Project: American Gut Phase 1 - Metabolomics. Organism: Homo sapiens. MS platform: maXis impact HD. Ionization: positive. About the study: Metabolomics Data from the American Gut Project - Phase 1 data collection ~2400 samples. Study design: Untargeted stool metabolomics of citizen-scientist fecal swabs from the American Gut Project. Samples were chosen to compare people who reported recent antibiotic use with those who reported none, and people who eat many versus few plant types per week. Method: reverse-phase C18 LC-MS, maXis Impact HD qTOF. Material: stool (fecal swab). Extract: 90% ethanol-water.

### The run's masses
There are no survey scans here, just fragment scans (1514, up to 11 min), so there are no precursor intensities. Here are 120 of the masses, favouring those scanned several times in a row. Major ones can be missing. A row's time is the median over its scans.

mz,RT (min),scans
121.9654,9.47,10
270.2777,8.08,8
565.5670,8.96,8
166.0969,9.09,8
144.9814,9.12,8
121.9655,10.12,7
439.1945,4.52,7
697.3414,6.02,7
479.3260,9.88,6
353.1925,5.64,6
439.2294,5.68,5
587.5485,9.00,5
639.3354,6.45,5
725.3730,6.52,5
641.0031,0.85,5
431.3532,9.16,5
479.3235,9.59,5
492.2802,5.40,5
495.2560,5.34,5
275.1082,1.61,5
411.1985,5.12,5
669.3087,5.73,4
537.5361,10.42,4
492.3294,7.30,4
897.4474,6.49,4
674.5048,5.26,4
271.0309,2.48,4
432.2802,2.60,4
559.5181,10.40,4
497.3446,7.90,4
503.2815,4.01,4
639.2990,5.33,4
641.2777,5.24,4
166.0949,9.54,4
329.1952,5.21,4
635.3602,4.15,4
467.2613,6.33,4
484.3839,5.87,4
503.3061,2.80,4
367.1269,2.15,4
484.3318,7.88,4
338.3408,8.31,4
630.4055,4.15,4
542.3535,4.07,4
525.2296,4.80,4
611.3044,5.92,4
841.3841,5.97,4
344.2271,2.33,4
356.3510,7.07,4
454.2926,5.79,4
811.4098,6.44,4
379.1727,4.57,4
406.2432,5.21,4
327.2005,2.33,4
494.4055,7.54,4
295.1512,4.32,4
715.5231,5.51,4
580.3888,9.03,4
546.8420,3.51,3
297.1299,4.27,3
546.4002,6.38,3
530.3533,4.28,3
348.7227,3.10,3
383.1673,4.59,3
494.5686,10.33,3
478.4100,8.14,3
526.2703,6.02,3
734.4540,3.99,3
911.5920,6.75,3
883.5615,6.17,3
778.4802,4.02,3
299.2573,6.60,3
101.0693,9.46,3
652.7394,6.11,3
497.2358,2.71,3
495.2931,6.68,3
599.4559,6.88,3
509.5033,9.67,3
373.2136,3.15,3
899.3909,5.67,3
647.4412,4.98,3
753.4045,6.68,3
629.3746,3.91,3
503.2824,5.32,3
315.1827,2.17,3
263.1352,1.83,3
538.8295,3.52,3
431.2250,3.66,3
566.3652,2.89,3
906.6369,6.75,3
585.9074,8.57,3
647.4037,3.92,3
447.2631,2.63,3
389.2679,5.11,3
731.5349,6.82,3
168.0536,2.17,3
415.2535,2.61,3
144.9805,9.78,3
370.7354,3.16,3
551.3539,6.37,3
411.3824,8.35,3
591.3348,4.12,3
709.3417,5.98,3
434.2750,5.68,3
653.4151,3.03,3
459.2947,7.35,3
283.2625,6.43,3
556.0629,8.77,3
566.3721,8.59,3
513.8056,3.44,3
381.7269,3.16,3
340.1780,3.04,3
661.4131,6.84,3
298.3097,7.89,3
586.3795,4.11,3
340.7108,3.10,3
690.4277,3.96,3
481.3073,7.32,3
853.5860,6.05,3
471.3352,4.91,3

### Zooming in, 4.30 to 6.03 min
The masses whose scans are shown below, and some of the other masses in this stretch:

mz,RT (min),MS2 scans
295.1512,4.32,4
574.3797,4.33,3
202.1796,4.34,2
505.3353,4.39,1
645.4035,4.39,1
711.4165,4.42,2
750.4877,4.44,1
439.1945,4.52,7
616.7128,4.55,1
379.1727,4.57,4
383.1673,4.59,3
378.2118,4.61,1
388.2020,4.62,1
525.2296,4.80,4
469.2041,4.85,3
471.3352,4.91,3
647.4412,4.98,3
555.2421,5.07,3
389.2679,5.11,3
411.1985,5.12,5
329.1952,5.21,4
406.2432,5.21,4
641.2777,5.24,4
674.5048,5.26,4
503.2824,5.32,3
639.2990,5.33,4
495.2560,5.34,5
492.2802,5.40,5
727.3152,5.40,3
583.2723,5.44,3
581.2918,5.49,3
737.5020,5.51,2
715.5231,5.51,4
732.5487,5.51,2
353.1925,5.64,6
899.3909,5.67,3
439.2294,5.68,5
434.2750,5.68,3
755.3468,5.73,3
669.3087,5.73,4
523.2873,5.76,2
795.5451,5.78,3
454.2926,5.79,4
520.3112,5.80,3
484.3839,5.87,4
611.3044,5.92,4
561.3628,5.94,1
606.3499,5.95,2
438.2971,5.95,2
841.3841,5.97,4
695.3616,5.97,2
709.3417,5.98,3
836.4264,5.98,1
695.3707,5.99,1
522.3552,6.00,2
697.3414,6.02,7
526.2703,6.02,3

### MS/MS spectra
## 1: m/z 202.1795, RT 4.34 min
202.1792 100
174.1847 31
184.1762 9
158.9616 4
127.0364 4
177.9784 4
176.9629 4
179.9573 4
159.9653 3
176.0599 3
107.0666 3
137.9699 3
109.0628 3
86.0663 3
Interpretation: Ion formula probably C11H24NO2+.

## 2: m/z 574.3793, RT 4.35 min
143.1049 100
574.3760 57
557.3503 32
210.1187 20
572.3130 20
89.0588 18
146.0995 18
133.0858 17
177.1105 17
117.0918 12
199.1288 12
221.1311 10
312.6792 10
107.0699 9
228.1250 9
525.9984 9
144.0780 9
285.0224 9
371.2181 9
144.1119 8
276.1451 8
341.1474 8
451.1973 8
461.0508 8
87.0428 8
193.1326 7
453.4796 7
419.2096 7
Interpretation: Ion formula probably C26H56NO12+. Much of the strong signal is not assigned to this ion.

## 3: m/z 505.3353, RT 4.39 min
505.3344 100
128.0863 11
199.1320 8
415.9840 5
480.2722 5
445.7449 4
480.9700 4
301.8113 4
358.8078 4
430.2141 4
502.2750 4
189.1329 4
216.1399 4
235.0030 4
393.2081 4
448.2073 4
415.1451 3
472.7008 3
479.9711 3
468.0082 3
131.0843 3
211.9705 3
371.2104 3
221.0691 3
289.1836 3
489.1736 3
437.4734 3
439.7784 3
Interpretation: Ion formula probably C24H50NaO9+. Another ion of the same compound would help confirm this.

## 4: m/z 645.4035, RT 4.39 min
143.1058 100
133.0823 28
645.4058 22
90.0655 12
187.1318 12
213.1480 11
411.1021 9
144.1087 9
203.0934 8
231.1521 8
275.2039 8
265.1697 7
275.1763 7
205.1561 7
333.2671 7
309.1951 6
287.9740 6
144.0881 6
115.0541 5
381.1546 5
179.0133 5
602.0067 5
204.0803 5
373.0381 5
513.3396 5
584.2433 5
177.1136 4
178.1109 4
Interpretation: Ion formula probably C30H61O14+. Estimated probability 0.90.
Peak assignments: 645.4058 C30H61O14+ precursor; 513.3396 C28H49O8+; 213.1480 C12H21O3+; 187.1318 C10H19O3+; 143.1058 C8H15O2+; 115.0541 C9H7+

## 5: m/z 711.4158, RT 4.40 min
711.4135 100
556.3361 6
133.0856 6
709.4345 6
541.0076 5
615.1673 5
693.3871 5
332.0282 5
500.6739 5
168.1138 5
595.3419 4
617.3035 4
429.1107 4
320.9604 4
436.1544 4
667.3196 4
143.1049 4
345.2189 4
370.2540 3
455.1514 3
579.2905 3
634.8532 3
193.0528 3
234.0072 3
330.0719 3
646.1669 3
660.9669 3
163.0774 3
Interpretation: Ion formula probably C32H64NaO15+. Another ion of the same compound would help confirm this.

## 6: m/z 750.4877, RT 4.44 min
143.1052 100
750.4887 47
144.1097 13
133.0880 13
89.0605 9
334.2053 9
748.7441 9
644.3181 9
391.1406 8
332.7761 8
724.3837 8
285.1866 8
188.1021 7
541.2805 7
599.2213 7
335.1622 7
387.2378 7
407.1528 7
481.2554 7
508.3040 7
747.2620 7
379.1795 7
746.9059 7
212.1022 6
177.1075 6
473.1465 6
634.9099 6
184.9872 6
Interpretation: Ion formula probably C34H72NO16+. This scan alone may not settle the call.

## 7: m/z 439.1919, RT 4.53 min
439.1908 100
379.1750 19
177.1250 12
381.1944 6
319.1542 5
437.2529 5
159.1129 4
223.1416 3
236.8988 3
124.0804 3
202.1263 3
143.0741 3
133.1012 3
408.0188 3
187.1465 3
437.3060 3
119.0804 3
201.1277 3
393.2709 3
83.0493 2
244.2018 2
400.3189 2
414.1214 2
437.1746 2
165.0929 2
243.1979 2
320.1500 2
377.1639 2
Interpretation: Ion formula C20H32NaO9+; adduct and structure open. This scan alone may not settle the call.

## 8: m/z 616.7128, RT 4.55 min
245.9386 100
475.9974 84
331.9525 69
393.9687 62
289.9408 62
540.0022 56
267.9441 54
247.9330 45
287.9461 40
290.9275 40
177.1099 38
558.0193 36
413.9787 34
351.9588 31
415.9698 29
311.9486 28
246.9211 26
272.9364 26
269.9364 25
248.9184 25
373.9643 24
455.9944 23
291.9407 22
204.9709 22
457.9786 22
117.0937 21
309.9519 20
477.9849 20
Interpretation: Reads as inorganic or metal-containing ion. Estimated probability 0.65.

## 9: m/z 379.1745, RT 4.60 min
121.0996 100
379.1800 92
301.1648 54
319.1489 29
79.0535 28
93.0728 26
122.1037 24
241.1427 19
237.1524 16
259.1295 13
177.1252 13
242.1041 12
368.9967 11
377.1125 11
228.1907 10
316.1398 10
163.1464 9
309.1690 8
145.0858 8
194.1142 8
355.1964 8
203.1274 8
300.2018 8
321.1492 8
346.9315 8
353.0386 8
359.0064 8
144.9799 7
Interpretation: By mass alone: 79.0535 C6H7+.

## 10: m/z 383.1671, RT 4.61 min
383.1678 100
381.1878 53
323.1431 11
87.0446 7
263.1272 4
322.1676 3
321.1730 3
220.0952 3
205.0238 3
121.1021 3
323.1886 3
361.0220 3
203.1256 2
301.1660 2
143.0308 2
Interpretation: Ion formula probably C17H28NaO8+. This scan alone may not settle the call.

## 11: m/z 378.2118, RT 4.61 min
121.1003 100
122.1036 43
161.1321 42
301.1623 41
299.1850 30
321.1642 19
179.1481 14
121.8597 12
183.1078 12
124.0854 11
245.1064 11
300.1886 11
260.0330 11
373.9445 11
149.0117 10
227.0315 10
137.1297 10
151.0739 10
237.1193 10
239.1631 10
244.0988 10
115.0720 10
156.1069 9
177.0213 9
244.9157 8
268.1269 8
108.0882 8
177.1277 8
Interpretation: Ion formula probably C17H32NO8+. Estimated probability 0.58.
Peak assignments: 301.1623 C15H25O6+ (C2H7NO2 lost); 299.1850 C16H27O5+ (CH5NO3 lost); 239.1631 C14H23O3+ (C3H9NO5 lost); 177.1277 C12H17O+; 161.1321 C12H17+; 121.1003 C9H13+

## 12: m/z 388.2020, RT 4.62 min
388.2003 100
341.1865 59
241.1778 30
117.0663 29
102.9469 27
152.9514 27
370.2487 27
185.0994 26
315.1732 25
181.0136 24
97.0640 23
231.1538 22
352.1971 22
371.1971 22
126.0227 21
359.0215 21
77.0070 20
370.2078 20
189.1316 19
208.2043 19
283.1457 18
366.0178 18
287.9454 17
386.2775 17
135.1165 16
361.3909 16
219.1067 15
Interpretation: Ion formula probably C24H26N3O2+.

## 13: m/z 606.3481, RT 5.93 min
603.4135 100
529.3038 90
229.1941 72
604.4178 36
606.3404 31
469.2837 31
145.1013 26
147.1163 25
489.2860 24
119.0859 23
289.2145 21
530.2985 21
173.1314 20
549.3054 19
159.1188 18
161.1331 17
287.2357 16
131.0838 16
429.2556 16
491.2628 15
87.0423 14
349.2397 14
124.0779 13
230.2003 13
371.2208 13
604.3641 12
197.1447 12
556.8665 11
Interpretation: Ion formula probably C29H52NO12+. This scan alone may not settle the call.

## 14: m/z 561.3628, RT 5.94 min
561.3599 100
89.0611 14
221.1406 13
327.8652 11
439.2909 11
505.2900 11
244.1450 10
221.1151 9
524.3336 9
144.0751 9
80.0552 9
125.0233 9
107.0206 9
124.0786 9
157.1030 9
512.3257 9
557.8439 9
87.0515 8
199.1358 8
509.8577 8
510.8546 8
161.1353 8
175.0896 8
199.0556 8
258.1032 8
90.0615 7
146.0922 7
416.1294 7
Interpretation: Ion formula probably C27H54NaO10+. Another ion of the same compound would help confirm this.

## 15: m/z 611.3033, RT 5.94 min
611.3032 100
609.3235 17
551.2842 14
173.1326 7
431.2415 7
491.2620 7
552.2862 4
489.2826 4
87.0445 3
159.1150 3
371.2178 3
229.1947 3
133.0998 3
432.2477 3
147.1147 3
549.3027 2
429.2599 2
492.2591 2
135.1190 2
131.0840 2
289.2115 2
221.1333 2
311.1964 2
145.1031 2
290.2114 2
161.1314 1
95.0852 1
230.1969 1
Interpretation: Ion formula probably C29H48NaO12+. This scan alone may not settle the call. Estimated probability 0.86.
Peak assignments: 611.3032 C29H48NaO12+ precursor; 549.3027 C28H46NaO9+ (CH2O3 lost); 431.2415 C23H36NaO6+ (C6H12O6 lost); 429.2599 C24H38NaO5+ (C5H10O7 lost); 371.2178 C21H32NaO4+; 311.1964 C19H28NaO2+; 289.2115 C17H30NaO2+; 229.1947 C17H25+; 221.1333 C17H17+; 173.1326 C13H17+; 161.1314 C12H17+; 95.0852 C7H11+; 87.0445 C4H7O2+

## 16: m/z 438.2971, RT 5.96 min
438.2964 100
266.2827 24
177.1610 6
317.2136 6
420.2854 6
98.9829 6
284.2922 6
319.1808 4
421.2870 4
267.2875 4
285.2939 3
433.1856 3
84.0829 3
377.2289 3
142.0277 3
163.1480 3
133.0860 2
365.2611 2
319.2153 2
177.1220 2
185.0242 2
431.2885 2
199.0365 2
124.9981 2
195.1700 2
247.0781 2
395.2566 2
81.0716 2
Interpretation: A weak lead: LPE O-16:1, C21H44NO6P, [M+H]+.

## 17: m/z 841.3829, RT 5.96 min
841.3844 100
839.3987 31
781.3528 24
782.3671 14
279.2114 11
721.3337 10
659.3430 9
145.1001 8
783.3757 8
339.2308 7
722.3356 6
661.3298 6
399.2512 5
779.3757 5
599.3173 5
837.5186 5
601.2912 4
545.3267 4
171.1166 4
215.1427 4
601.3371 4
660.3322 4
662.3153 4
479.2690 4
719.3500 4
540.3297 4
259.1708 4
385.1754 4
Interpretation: Ion formula probably C39H62NaO18+. Another ion of the same compound would help confirm this. Estimated probability 0.71.
Peak assignments: 841.3844 C39H62NaO18+ precursor; 719.3500 C34H55O16+ (C5H7NaO2 lost); 662.3153 C31H50O15+•; 599.3173 C32H48NaO9+; 545.3267 C26H50NaO10+; 540.3297 C29H48O9+•; 279.2114 C21H27+; 215.1427 C15H19O+; 171.1166 C13H15+; 145.1001 C11H13+

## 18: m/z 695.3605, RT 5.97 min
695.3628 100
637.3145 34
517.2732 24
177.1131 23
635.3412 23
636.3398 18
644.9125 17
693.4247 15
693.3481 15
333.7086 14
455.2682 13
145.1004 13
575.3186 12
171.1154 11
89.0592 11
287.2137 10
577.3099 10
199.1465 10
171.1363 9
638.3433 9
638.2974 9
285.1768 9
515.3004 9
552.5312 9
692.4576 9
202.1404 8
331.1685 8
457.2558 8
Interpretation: Ion formula C36H55O13+; adduct and structure open. This scan alone may not settle the call.

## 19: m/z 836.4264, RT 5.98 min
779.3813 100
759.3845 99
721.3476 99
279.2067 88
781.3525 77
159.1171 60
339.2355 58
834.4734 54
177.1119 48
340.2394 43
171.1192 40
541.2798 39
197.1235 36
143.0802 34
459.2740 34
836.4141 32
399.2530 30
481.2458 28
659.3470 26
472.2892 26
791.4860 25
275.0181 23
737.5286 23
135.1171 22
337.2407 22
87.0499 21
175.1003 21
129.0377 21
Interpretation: Ion formula probably C39H66NO18+. This scan alone may not settle the call.

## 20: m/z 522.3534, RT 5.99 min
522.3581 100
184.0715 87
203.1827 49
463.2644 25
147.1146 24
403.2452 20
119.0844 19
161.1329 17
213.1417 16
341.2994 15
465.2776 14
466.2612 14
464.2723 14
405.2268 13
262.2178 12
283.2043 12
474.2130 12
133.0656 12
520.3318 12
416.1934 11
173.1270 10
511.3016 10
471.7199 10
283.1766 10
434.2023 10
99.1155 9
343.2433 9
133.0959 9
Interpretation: Ion formula C26H53NO7P+; adduct and structure open. This scan alone may not settle the call.

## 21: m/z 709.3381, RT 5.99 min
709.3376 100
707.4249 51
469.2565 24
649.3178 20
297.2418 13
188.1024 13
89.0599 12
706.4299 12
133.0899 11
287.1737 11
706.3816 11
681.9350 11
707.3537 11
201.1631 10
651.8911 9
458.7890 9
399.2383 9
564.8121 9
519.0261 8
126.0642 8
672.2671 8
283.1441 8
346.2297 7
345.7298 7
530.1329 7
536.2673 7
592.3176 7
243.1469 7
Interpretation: Ion formula probably C34H54NaO14+. This scan alone may not settle the call.

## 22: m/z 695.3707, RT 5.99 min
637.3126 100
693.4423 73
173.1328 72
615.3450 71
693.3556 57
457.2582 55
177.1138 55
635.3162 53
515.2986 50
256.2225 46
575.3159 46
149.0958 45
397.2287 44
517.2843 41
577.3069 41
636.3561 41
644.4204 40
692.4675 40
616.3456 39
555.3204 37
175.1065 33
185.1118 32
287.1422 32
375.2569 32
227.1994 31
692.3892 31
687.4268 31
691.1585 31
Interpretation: By mass alone: 173.1328 C13H17+.

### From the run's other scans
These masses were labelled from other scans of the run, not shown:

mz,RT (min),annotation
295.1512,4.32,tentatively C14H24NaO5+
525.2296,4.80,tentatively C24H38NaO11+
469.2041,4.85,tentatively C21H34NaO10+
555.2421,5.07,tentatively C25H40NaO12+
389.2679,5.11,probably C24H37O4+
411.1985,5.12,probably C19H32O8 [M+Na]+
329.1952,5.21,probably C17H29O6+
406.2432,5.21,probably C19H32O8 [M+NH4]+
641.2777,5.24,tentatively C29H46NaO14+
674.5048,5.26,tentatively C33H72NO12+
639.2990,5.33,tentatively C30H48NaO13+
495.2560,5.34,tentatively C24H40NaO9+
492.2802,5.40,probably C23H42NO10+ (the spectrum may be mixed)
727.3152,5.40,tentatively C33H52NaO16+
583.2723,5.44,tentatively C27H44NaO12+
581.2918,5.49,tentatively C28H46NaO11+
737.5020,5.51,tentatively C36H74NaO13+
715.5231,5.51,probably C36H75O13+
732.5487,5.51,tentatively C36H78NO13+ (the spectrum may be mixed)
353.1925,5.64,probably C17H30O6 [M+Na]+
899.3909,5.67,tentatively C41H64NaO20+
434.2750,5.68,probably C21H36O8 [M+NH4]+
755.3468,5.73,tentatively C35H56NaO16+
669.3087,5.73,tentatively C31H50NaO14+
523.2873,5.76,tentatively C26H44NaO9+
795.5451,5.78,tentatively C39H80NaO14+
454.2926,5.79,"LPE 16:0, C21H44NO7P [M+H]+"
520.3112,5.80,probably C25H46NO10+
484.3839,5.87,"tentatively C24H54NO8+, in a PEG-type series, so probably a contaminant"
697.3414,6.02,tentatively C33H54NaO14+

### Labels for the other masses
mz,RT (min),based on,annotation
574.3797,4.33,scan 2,tentatively C26H56NO12+ (the spectrum may be mixed)
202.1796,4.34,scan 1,tentatively C11H24NO2+
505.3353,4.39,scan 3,tentatively C24H50NaO9+
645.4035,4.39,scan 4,tentatively C30H61O14+
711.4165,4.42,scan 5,tentatively C32H64NaO15+
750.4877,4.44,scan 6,tentatively C34H72NO16+
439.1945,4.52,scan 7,probably C20H32NaO9+
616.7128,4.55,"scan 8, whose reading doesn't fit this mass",unknown
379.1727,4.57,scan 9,unknown
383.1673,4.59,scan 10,tentatively C17H28NaO8+
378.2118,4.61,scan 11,tentatively C17H32NO8+
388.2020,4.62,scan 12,tentatively C24H26N3O2+
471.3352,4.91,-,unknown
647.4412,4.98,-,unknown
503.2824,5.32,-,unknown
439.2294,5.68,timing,probably [M+Na]+ of the molecule that gives 434.2750 (C21H36O8)
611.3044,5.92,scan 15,tentatively C29H48NaO12+
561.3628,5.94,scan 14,"tentatively C27H54NaO10+, in a PEG-type series, so probably a contaminant"
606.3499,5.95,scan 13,tentatively C29H52NO12+
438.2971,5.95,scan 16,"tentatively LPE O-16:1, C21H44NO6P [M+H]+"
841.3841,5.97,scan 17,tentatively C39H62NaO18+
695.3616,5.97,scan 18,probably C36H55O13+
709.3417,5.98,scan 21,tentatively C34H54NaO14+
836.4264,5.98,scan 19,tentatively C39H66NO18+
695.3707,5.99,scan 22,unknown
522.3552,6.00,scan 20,probably C26H53NO7P+
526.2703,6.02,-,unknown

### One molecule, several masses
- At 5.68 min, 2 masses probably come from one molecule, C21H36O8: 434.2750 [M+NH4]+ and 439.2294 [M+Na]+.